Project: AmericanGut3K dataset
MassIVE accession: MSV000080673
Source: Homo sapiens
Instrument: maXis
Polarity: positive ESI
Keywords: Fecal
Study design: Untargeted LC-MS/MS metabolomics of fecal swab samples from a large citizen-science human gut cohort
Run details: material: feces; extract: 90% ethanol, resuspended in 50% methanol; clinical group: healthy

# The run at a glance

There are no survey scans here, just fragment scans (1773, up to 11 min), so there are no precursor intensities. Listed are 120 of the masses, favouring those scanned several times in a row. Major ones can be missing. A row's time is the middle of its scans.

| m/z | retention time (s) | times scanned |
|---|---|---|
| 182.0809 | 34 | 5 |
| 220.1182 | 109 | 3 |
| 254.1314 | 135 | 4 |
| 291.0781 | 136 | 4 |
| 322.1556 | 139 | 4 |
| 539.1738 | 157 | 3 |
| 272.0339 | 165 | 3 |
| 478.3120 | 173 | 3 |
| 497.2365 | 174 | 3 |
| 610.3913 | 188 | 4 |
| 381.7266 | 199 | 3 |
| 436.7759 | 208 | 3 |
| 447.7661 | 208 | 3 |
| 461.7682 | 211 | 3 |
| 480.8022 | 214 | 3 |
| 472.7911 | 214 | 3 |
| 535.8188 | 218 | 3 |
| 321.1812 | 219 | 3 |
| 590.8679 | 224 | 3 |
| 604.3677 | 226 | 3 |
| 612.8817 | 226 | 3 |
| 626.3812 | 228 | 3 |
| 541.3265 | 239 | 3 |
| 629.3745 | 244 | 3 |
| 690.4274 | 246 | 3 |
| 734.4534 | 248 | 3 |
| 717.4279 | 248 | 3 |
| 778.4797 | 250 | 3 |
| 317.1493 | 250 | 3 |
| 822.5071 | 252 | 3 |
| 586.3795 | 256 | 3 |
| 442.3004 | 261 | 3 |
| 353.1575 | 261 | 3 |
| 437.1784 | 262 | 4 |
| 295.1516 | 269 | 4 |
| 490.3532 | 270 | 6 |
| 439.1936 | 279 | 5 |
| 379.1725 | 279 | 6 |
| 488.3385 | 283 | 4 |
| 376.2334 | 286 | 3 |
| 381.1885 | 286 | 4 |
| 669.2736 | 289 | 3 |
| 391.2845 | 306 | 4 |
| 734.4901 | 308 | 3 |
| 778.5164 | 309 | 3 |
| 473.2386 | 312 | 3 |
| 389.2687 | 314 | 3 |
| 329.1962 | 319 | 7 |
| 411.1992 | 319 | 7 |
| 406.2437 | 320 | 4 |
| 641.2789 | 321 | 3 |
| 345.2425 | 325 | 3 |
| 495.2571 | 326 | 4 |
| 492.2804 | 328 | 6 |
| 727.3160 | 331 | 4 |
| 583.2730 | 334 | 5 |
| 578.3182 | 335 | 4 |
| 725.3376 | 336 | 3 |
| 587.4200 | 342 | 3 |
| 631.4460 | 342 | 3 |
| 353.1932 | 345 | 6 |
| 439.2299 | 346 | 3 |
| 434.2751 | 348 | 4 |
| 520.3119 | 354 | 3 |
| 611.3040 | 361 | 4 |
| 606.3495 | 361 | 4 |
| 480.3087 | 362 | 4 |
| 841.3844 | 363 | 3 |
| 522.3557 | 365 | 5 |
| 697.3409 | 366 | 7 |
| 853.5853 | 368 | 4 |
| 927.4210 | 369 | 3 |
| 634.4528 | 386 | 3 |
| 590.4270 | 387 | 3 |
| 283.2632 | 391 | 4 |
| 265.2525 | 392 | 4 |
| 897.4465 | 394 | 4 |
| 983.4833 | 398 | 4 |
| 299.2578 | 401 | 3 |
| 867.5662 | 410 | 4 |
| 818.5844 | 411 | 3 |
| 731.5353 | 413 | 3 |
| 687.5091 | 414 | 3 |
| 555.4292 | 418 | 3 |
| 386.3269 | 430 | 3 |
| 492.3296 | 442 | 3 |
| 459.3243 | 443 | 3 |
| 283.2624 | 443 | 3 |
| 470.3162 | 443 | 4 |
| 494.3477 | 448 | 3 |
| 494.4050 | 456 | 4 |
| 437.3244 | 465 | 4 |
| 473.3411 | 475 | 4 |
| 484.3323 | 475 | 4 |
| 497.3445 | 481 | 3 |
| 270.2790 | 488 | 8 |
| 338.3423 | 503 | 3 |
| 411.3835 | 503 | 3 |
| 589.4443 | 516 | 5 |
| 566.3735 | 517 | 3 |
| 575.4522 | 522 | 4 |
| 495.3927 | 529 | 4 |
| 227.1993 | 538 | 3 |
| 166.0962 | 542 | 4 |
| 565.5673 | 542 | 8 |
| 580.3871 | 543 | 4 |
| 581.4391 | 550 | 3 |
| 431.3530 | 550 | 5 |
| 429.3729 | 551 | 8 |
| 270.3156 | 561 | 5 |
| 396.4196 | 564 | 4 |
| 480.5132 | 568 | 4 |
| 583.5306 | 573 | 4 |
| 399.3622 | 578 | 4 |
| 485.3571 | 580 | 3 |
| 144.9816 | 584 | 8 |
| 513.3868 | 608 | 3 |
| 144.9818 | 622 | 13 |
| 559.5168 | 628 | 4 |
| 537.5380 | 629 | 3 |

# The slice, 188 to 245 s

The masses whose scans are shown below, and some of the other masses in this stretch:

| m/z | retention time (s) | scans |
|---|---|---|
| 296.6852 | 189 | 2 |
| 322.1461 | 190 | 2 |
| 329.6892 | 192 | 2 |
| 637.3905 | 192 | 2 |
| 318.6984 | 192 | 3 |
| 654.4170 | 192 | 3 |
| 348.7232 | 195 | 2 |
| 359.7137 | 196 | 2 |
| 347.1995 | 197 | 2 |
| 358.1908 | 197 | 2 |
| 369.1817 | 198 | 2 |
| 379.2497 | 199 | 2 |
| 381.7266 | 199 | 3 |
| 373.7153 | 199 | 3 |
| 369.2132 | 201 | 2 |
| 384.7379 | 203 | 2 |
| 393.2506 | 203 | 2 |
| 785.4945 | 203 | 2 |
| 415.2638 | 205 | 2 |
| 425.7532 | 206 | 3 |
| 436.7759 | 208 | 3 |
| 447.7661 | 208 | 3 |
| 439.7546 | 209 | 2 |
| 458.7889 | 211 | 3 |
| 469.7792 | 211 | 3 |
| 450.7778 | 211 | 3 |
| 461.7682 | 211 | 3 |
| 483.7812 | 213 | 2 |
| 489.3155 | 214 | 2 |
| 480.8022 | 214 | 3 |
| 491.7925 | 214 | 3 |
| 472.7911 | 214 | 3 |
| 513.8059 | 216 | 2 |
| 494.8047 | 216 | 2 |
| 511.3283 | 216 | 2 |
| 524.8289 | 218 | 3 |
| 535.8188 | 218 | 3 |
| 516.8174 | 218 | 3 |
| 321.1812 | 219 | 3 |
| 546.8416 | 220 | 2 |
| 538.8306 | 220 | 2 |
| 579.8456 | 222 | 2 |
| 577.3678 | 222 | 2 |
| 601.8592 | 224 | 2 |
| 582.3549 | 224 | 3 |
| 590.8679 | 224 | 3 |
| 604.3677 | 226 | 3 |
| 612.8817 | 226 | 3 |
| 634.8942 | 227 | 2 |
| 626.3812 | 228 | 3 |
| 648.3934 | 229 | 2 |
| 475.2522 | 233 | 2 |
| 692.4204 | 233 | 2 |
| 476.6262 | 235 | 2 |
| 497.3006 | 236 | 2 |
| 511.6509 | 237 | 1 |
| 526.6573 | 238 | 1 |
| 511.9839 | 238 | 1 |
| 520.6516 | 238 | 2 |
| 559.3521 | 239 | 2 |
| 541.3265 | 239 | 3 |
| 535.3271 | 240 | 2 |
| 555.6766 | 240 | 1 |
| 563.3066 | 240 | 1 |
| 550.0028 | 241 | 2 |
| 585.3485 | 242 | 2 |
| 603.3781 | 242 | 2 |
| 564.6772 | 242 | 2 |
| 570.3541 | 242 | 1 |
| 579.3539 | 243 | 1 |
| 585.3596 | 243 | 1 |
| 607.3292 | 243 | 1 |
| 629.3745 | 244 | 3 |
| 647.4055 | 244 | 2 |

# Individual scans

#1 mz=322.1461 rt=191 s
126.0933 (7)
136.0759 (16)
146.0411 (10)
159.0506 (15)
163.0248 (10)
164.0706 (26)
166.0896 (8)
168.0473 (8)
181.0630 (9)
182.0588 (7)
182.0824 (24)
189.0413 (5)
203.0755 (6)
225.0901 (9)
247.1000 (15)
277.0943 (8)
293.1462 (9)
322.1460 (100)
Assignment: By mass alone: 136.0759 C8H10NO+. Often a marker: 136.0759 (tyrosine immonium); isomers are possible. No confident formula. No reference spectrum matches.

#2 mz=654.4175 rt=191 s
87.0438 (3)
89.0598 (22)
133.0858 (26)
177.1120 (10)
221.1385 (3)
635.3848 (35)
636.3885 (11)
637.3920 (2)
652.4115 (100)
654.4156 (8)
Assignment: Likely HO-PEG14-OH, OCCOCCOCCOCCOCCOCCOCCOCCOCCOCCOCCOCCOCCOCCO (C28H58O15, [M+NH4]+). The selected precursor is its M+2 isotope peak.

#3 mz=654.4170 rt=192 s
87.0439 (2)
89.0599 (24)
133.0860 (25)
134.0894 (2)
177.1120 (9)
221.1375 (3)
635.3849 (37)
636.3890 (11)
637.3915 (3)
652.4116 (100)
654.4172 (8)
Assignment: [M+NH4]+ of C28H58O15; best candidate, uncertain: HO-PEG14-OH, OCCOCCOCCOCCOCCOCCOCCOCCOCCOCCOCCOCCOCCOCCO. The selected precursor is its M+2 isotope peak.

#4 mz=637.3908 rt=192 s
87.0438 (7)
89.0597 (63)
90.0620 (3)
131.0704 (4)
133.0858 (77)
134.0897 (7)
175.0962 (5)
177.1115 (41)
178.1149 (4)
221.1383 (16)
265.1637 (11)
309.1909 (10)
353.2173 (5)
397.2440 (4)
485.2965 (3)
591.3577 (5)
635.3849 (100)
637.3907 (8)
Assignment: [M+H]+ of C28H58O15; best candidate, uncertain: HO-PEG14-OH, OCCOCCOCCOCCOCCOCCOCCOCCOCCOCCOCCOCCOCCOCCO. The selected precursor is its M+2 isotope peak.

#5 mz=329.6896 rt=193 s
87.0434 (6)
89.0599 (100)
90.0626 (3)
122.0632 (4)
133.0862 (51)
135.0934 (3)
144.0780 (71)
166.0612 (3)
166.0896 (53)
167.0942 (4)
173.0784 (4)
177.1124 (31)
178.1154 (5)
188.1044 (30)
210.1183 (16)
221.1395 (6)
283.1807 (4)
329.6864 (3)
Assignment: By mass alone: 89.0599 C4H9O2+, 87.0434 C4H7O2+. Often a marker: 89.0599 (polyethylene glycol unit); isomers are possible. No confident formula. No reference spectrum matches.

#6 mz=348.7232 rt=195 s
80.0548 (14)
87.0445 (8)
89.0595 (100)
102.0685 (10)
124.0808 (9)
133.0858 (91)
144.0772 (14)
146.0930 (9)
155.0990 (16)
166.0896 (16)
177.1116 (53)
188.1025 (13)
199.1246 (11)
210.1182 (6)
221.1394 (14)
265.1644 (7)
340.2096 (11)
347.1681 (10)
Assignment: By mass alone: 89.0595 C4H9O2+, 87.0445 C4H7O2+. Often a marker: 89.0595 (polyethylene glycol unit); isomers are possible. No confident formula. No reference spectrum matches.

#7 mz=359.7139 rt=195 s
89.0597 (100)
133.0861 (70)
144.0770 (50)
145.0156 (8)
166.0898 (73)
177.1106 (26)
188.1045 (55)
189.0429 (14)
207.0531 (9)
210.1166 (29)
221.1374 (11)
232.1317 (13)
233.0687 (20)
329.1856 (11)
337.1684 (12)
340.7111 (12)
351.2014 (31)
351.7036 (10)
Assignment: By mass alone: 89.0597 C4H9O2+. Often a marker: 89.0597 (polyethylene glycol unit); isomers are possible. No confident formula. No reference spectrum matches.

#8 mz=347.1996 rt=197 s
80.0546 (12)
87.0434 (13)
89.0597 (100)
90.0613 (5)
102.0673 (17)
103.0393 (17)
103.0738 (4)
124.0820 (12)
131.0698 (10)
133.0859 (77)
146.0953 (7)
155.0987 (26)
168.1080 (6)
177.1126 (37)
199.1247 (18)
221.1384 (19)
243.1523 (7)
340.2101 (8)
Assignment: Likely magnesium adduct ion: MgC18H31N2OS+.

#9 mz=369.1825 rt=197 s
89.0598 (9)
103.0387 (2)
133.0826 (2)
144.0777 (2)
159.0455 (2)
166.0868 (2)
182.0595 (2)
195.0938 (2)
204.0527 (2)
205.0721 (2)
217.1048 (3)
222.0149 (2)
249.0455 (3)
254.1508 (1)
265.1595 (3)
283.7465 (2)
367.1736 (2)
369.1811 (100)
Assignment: Ion formula probably C21H25N2O4+. A better scan would help confirm this.
Peaks: 103.0387 C4H7O3+; 166.0868 C9H12NO2+; 182.0595 C12H8NO+ loss of C9H17NO3; 204.0527 C10H8N2O3+•; 205.0721 C11H11NO3+•; 265.1595 C19H21O+ loss of C2H4N2O3

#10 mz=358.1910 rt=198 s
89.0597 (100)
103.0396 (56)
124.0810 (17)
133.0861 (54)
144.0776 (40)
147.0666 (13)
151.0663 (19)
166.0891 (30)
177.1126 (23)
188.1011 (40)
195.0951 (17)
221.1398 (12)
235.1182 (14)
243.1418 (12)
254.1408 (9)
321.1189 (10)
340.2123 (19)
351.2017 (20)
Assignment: Ion formula probably C20H25FN3O2+. Possibly formed in the source.

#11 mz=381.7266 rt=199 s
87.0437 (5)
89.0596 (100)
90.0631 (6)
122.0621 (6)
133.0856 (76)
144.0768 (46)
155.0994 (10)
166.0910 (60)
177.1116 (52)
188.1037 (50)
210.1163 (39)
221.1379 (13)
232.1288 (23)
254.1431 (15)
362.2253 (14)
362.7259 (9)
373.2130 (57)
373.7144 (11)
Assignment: By mass alone: 89.0596 C4H9O2+, 87.0437 C4H7O2+. Often a marker: 89.0596 (polyethylene glycol unit); isomers are possible. No confident formula. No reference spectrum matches.

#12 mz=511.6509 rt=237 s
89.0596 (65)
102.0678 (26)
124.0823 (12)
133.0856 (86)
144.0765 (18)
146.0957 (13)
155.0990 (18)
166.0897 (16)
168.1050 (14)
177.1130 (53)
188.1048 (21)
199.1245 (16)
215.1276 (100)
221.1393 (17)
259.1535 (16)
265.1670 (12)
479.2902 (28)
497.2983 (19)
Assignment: By mass alone: 146.0957 C10H12N+, 89.0596 C4H9O2+. Often a marker: 89.0596 (polyethylene glycol unit); isomers are possible. No confident formula. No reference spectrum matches.

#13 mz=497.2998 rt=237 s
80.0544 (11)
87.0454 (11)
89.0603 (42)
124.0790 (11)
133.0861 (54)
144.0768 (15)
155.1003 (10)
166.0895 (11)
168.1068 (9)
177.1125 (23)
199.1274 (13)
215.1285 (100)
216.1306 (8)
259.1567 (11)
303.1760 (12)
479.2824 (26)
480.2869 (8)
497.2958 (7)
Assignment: By mass alone: 89.0603 C4H9O2+. Often a marker: 89.0603 (polyethylene glycol unit); isomers are possible. No confident formula. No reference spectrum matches.

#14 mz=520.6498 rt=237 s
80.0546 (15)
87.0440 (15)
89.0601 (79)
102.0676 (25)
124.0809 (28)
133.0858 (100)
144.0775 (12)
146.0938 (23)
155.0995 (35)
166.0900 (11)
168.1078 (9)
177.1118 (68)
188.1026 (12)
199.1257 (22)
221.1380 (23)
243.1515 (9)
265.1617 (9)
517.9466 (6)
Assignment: By mass alone: 89.0601 C4H9O2+, 87.0440 C4H7O2+. Often a marker: 89.0601 (polyethylene glycol unit); isomers are possible. No confident formula. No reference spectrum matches.

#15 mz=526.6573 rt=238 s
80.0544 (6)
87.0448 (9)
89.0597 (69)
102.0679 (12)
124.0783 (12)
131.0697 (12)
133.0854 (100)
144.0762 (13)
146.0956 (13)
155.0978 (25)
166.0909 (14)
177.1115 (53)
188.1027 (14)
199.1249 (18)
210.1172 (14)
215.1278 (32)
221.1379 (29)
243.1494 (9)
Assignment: By mass alone: 146.0956 C10H12N+, 144.0762 C5H10N3O2+, 89.0597 C4H9O2+, 87.0448 C4H7O2+. Often a marker: 89.0597 (polyethylene glycol unit); isomers are possible. No confident formula. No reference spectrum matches.

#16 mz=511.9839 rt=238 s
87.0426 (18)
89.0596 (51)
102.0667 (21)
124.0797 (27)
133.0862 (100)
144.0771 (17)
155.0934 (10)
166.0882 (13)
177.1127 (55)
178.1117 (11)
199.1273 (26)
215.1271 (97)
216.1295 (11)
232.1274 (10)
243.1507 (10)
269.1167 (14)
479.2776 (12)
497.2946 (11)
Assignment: By mass alone: 89.0596 C4H9O2+. Often a marker: 89.0596 (polyethylene glycol unit); isomers are possible. No confident formula. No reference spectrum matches.

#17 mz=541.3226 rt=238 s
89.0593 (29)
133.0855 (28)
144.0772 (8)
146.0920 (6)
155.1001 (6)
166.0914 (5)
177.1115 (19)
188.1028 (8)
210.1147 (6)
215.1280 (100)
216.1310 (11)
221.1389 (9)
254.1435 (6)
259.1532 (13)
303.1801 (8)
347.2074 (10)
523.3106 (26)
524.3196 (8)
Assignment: C25H49O12+; most likely C25H48O12 as [M+H]+. No structure assigned.
Peaks: 89.0593 C4H9O2+; 215.1280 C11H19O4+; 221.1389 C10H21O5+; 259.1532 C13H23O5+; 303.1801 C15H27O6+; 347.2074 C17H31O7+ loss of C8H18O5; 523.3106 C25H47O11+ loss of H2O
Ranked candidates for C25H48O12 [M+H]+: O=C(O)CCCCCCCC(=O)OCCOCCOCCOCCOCCOCCOCCOCCO (in silico) (17%); something else (83%)

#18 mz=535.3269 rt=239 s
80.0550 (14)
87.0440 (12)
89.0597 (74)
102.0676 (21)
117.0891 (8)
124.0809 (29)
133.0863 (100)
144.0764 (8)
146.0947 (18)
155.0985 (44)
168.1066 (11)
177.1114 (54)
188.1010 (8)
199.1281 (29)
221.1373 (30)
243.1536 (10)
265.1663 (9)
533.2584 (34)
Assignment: Ion formula probably C30H47O8+. A better scan would help confirm this.
Peaks: 87.0440 C4H7O2+

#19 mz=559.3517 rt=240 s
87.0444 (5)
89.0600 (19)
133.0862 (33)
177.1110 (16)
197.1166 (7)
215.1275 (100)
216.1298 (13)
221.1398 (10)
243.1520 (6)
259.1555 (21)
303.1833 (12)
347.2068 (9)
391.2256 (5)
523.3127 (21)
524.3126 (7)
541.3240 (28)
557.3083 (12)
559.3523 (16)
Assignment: By mass alone: 89.0600 C4H9O2+, 87.0444 C4H7O2+. Often a marker: 89.0600 (polyethylene glycol unit); isomers are possible. No confident formula. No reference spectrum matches.

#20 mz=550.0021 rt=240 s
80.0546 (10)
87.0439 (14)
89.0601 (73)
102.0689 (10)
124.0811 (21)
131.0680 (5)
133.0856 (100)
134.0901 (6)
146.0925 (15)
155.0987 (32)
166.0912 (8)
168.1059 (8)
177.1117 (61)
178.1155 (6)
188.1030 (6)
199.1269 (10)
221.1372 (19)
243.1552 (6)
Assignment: By mass alone: 89.0601 C4H9O2+, 87.0439 C4H7O2+. Often a marker: 89.0601 (polyethylene glycol unit); isomers are possible. No confident formula. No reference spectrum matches.

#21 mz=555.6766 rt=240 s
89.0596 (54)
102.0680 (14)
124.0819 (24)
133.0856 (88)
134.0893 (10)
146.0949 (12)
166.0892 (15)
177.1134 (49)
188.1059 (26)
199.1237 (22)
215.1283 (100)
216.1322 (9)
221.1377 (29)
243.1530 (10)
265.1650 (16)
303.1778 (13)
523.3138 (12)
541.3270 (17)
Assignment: By mass alone: 89.0596 C4H9O2+. Often a marker: 89.0596 (polyethylene glycol unit); isomers are possible. No confident formula. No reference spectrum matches.

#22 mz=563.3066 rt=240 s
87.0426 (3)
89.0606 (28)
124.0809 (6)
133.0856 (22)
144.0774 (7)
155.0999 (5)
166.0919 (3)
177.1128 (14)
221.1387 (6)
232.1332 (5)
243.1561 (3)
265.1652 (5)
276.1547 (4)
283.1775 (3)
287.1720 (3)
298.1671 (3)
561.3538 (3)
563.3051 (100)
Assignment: Comes out with scan 17, and the two masses fit one molecule, C25H48O12, as [M+H]+ there and [M+Na]+ here. Without that clue: Ion formula probably C27H47O12+. A better scan would help confirm this.
Peaks: 89.0606 C4H9O2+; 221.1387 C10H21O5+; 265.1652 C12H25O6+

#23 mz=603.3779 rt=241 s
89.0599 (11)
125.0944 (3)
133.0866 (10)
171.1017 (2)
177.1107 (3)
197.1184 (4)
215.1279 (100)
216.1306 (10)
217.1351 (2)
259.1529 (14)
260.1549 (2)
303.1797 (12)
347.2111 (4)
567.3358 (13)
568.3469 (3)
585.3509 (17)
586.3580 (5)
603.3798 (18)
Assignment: By mass alone: 89.0599 C4H9O2+. No confident formula. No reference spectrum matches.

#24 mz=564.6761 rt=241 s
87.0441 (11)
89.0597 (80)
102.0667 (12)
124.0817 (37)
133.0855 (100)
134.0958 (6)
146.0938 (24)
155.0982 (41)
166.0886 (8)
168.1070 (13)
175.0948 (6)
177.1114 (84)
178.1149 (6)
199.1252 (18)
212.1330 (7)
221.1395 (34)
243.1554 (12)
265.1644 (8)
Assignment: By mass alone: 134.0958 C9H12N+, 89.0597 C4H9O2+, 87.0441 C4H7O2+. Often a marker: 89.0597 (polyethylene glycol unit); isomers are possible. No confident formula. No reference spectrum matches.

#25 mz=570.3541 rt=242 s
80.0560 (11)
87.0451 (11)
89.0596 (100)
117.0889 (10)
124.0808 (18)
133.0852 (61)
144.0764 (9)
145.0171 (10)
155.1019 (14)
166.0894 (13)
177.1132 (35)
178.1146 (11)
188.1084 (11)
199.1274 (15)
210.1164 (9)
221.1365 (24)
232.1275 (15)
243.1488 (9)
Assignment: By mass alone: 89.0596 C4H9O2+. Often a marker: 89.0596 (polyethylene glycol unit); isomers are possible. No confident formula. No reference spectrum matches.

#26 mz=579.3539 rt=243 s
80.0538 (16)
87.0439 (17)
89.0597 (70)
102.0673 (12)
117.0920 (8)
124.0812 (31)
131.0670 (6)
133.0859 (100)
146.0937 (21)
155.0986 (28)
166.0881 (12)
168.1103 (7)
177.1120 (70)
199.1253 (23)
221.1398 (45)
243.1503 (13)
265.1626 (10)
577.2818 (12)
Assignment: Ion formula probably C32H51O9+. A better scan would help confirm this.
Peaks: 87.0439 C4H7O2+; 265.1626 C12H25O6+

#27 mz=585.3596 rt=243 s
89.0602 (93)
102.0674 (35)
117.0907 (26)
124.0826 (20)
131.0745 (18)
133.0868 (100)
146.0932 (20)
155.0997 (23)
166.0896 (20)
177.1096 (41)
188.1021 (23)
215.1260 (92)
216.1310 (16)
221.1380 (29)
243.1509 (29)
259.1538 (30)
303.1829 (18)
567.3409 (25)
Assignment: By mass alone: 89.0602 C4H9O2+. Often a marker: 89.0602 (polyethylene glycol unit); isomers are possible. No confident formula. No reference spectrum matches.

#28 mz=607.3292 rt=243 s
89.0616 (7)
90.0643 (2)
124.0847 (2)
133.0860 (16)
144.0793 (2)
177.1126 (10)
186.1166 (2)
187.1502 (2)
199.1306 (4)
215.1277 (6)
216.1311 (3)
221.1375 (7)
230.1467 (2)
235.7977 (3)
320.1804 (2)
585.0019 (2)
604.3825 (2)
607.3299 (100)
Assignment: Ion formula probably C29H51O13+. A better scan would help confirm this.

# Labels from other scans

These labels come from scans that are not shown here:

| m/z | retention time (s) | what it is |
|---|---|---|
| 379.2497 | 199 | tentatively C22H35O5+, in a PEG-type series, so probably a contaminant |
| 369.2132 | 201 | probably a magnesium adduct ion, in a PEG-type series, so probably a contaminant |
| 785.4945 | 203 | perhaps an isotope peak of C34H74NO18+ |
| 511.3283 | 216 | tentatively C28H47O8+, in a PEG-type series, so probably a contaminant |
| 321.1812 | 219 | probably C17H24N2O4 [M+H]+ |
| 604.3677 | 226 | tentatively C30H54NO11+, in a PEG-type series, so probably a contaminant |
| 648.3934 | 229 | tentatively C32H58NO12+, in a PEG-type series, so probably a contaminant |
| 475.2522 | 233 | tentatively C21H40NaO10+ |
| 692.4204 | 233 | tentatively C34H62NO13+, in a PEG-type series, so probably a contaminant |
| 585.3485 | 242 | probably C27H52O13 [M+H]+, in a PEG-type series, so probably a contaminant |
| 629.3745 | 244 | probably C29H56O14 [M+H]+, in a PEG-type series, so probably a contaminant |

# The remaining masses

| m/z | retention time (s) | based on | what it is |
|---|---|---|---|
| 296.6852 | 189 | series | probably a PEG-type polymer or detergent, in a series 44.026 Da apart in neutral mass |
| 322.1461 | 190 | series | probably a PEG-type polymer or detergent, in a series 44.026 Da apart in neutral mass |
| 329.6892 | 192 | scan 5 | not assigned |
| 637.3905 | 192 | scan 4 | perhaps an isotope peak of C28H59O15+ |
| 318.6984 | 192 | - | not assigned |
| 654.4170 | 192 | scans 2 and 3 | perhaps an isotope peak of C28H62NO15+, in a PEG-type series, so probably a contaminant |
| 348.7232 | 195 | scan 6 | not assigned |
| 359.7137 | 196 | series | probably a PEG-type polymer or detergent, in a series 44.026 Da apart in neutral mass |
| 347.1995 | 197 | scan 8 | probably a magnesium adduct ion, in a PEG-type series, so probably a contaminant |
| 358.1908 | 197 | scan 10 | tentatively C20H25FN3O2+ |
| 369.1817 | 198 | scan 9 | tentatively C21H25N2O4+ |
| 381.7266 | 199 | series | probably a PEG-type polymer or detergent, in a series 44.026 Da apart in neutral mass |
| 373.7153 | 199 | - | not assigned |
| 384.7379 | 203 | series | probably a PEG-type polymer or detergent, in a series 44.026 Da apart in neutral mass |
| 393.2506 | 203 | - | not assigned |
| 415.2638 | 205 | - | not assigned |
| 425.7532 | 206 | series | probably a PEG-type polymer or detergent, in a series 44.026 Da apart in neutral mass |
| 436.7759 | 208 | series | probably a PEG-type polymer or detergent, in a series 44.026 Da apart in neutral mass |
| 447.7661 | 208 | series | probably a PEG-type polymer or detergent, in a series 44.026 Da apart in neutral mass |
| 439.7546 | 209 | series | probably a PEG-type polymer or detergent, in a series 44.026 Da apart in neutral mass |
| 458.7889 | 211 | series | probably a PEG-type polymer or detergent, in a series 44.026 Da apart in neutral mass |
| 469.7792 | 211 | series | probably a PEG-type polymer or detergent, in a series 44.026 Da apart in neutral mass |
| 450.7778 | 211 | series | probably a PEG-type polymer or detergent, in a series 44.026 Da apart in neutral mass |
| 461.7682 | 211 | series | probably a PEG-type polymer or detergent, in a series 44.026 Da apart in neutral mass |
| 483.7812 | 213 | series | probably a PEG-type polymer or detergent, in a series 44.026 Da apart in neutral mass |
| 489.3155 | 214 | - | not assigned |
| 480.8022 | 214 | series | probably a PEG-type polymer or detergent, in a series 44.026 Da apart in neutral mass |
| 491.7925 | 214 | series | probably a PEG-type polymer or detergent, in a series 44.026 Da apart in neutral mass |
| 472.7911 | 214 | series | probably a PEG-type polymer or detergent, in a series 44.026 Da apart in neutral mass |
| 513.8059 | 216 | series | probably a PEG-type polymer or detergent, in a series 44.026 Da apart in neutral mass |
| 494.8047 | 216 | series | probably a PEG-type polymer or detergent, in a series 44.026 Da apart in neutral mass |
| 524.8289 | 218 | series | probably a PEG-type polymer or detergent, in a series 44.026 Da apart in neutral mass |
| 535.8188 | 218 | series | probably a PEG-type polymer or detergent, in a series 44.026 Da apart in neutral mass |
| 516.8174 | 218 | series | probably a PEG-type polymer or detergent, in a series 44.026 Da apart in neutral mass |
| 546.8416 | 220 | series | probably a PEG-type polymer or detergent, in a series 44.026 Da apart in neutral mass |
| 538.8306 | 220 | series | probably a PEG-type polymer or detergent, in a series 44.026 Da apart in neutral mass |
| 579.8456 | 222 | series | probably a PEG-type polymer or detergent, in a series 44.026 Da apart in neutral mass |
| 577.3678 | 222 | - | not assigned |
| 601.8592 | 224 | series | probably a PEG-type polymer or detergent, in a series 44.026 Da apart in neutral mass |
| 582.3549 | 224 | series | probably a PEG-type polymer or detergent, in a series 44.026 Da apart in neutral mass |
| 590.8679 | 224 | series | probably a PEG-type polymer or detergent, in a series 44.026 Da apart in neutral mass |
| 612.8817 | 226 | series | probably a PEG-type polymer or detergent, in a series 44.026 Da apart in neutral mass |
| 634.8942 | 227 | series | probably a PEG-type polymer or detergent, in a series 44.026 Da apart in neutral mass |
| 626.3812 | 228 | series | probably a PEG-type polymer or detergent, in a series 44.026 Da apart in neutral mass |
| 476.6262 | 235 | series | probably a PEG-type polymer or detergent, in a series 44.026 Da apart in neutral mass |
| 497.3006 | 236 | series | probably a PEG-type polymer or detergent, in a series 44.026 Da apart in neutral mass |
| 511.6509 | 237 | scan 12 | not assigned |
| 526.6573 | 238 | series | probably a PEG-type polymer or detergent, in a series 44.026 Da apart in neutral mass |
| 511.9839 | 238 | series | probably a PEG-type polymer or detergent, in a series 44.026 Da apart in neutral mass |
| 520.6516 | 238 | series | probably a PEG-type polymer or detergent, in a series 44.026 Da apart in neutral mass |
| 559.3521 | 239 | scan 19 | not assigned |
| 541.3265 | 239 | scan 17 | probably C25H48O12 [M+H]+, in a PEG-type series, so probably a contaminant |
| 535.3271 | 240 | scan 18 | tentatively C30H47O8+, in a PEG-type series, so probably a contaminant |
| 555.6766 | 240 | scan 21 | not assigned |
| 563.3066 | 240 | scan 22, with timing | tentatively C27H47O12+, though it may just be [M+Na]+ of the molecule that gives 541.3265 (C25H48O12) |
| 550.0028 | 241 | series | probably a PEG-type polymer or detergent, in a series 44.026 Da apart in neutral mass |
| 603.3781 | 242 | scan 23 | not assigned |
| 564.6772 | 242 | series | probably a PEG-type polymer or detergent, in a series 44.026 Da apart in neutral mass |
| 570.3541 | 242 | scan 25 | not assigned |
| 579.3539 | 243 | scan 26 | tentatively C32H51O9+, in a PEG-type series, so probably a contaminant |
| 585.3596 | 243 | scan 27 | not assigned |
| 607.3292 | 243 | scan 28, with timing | tentatively C29H51O13+, though it may just be [M+Na]+ of the molecule that gives 585.3485 (C27H52O13) |
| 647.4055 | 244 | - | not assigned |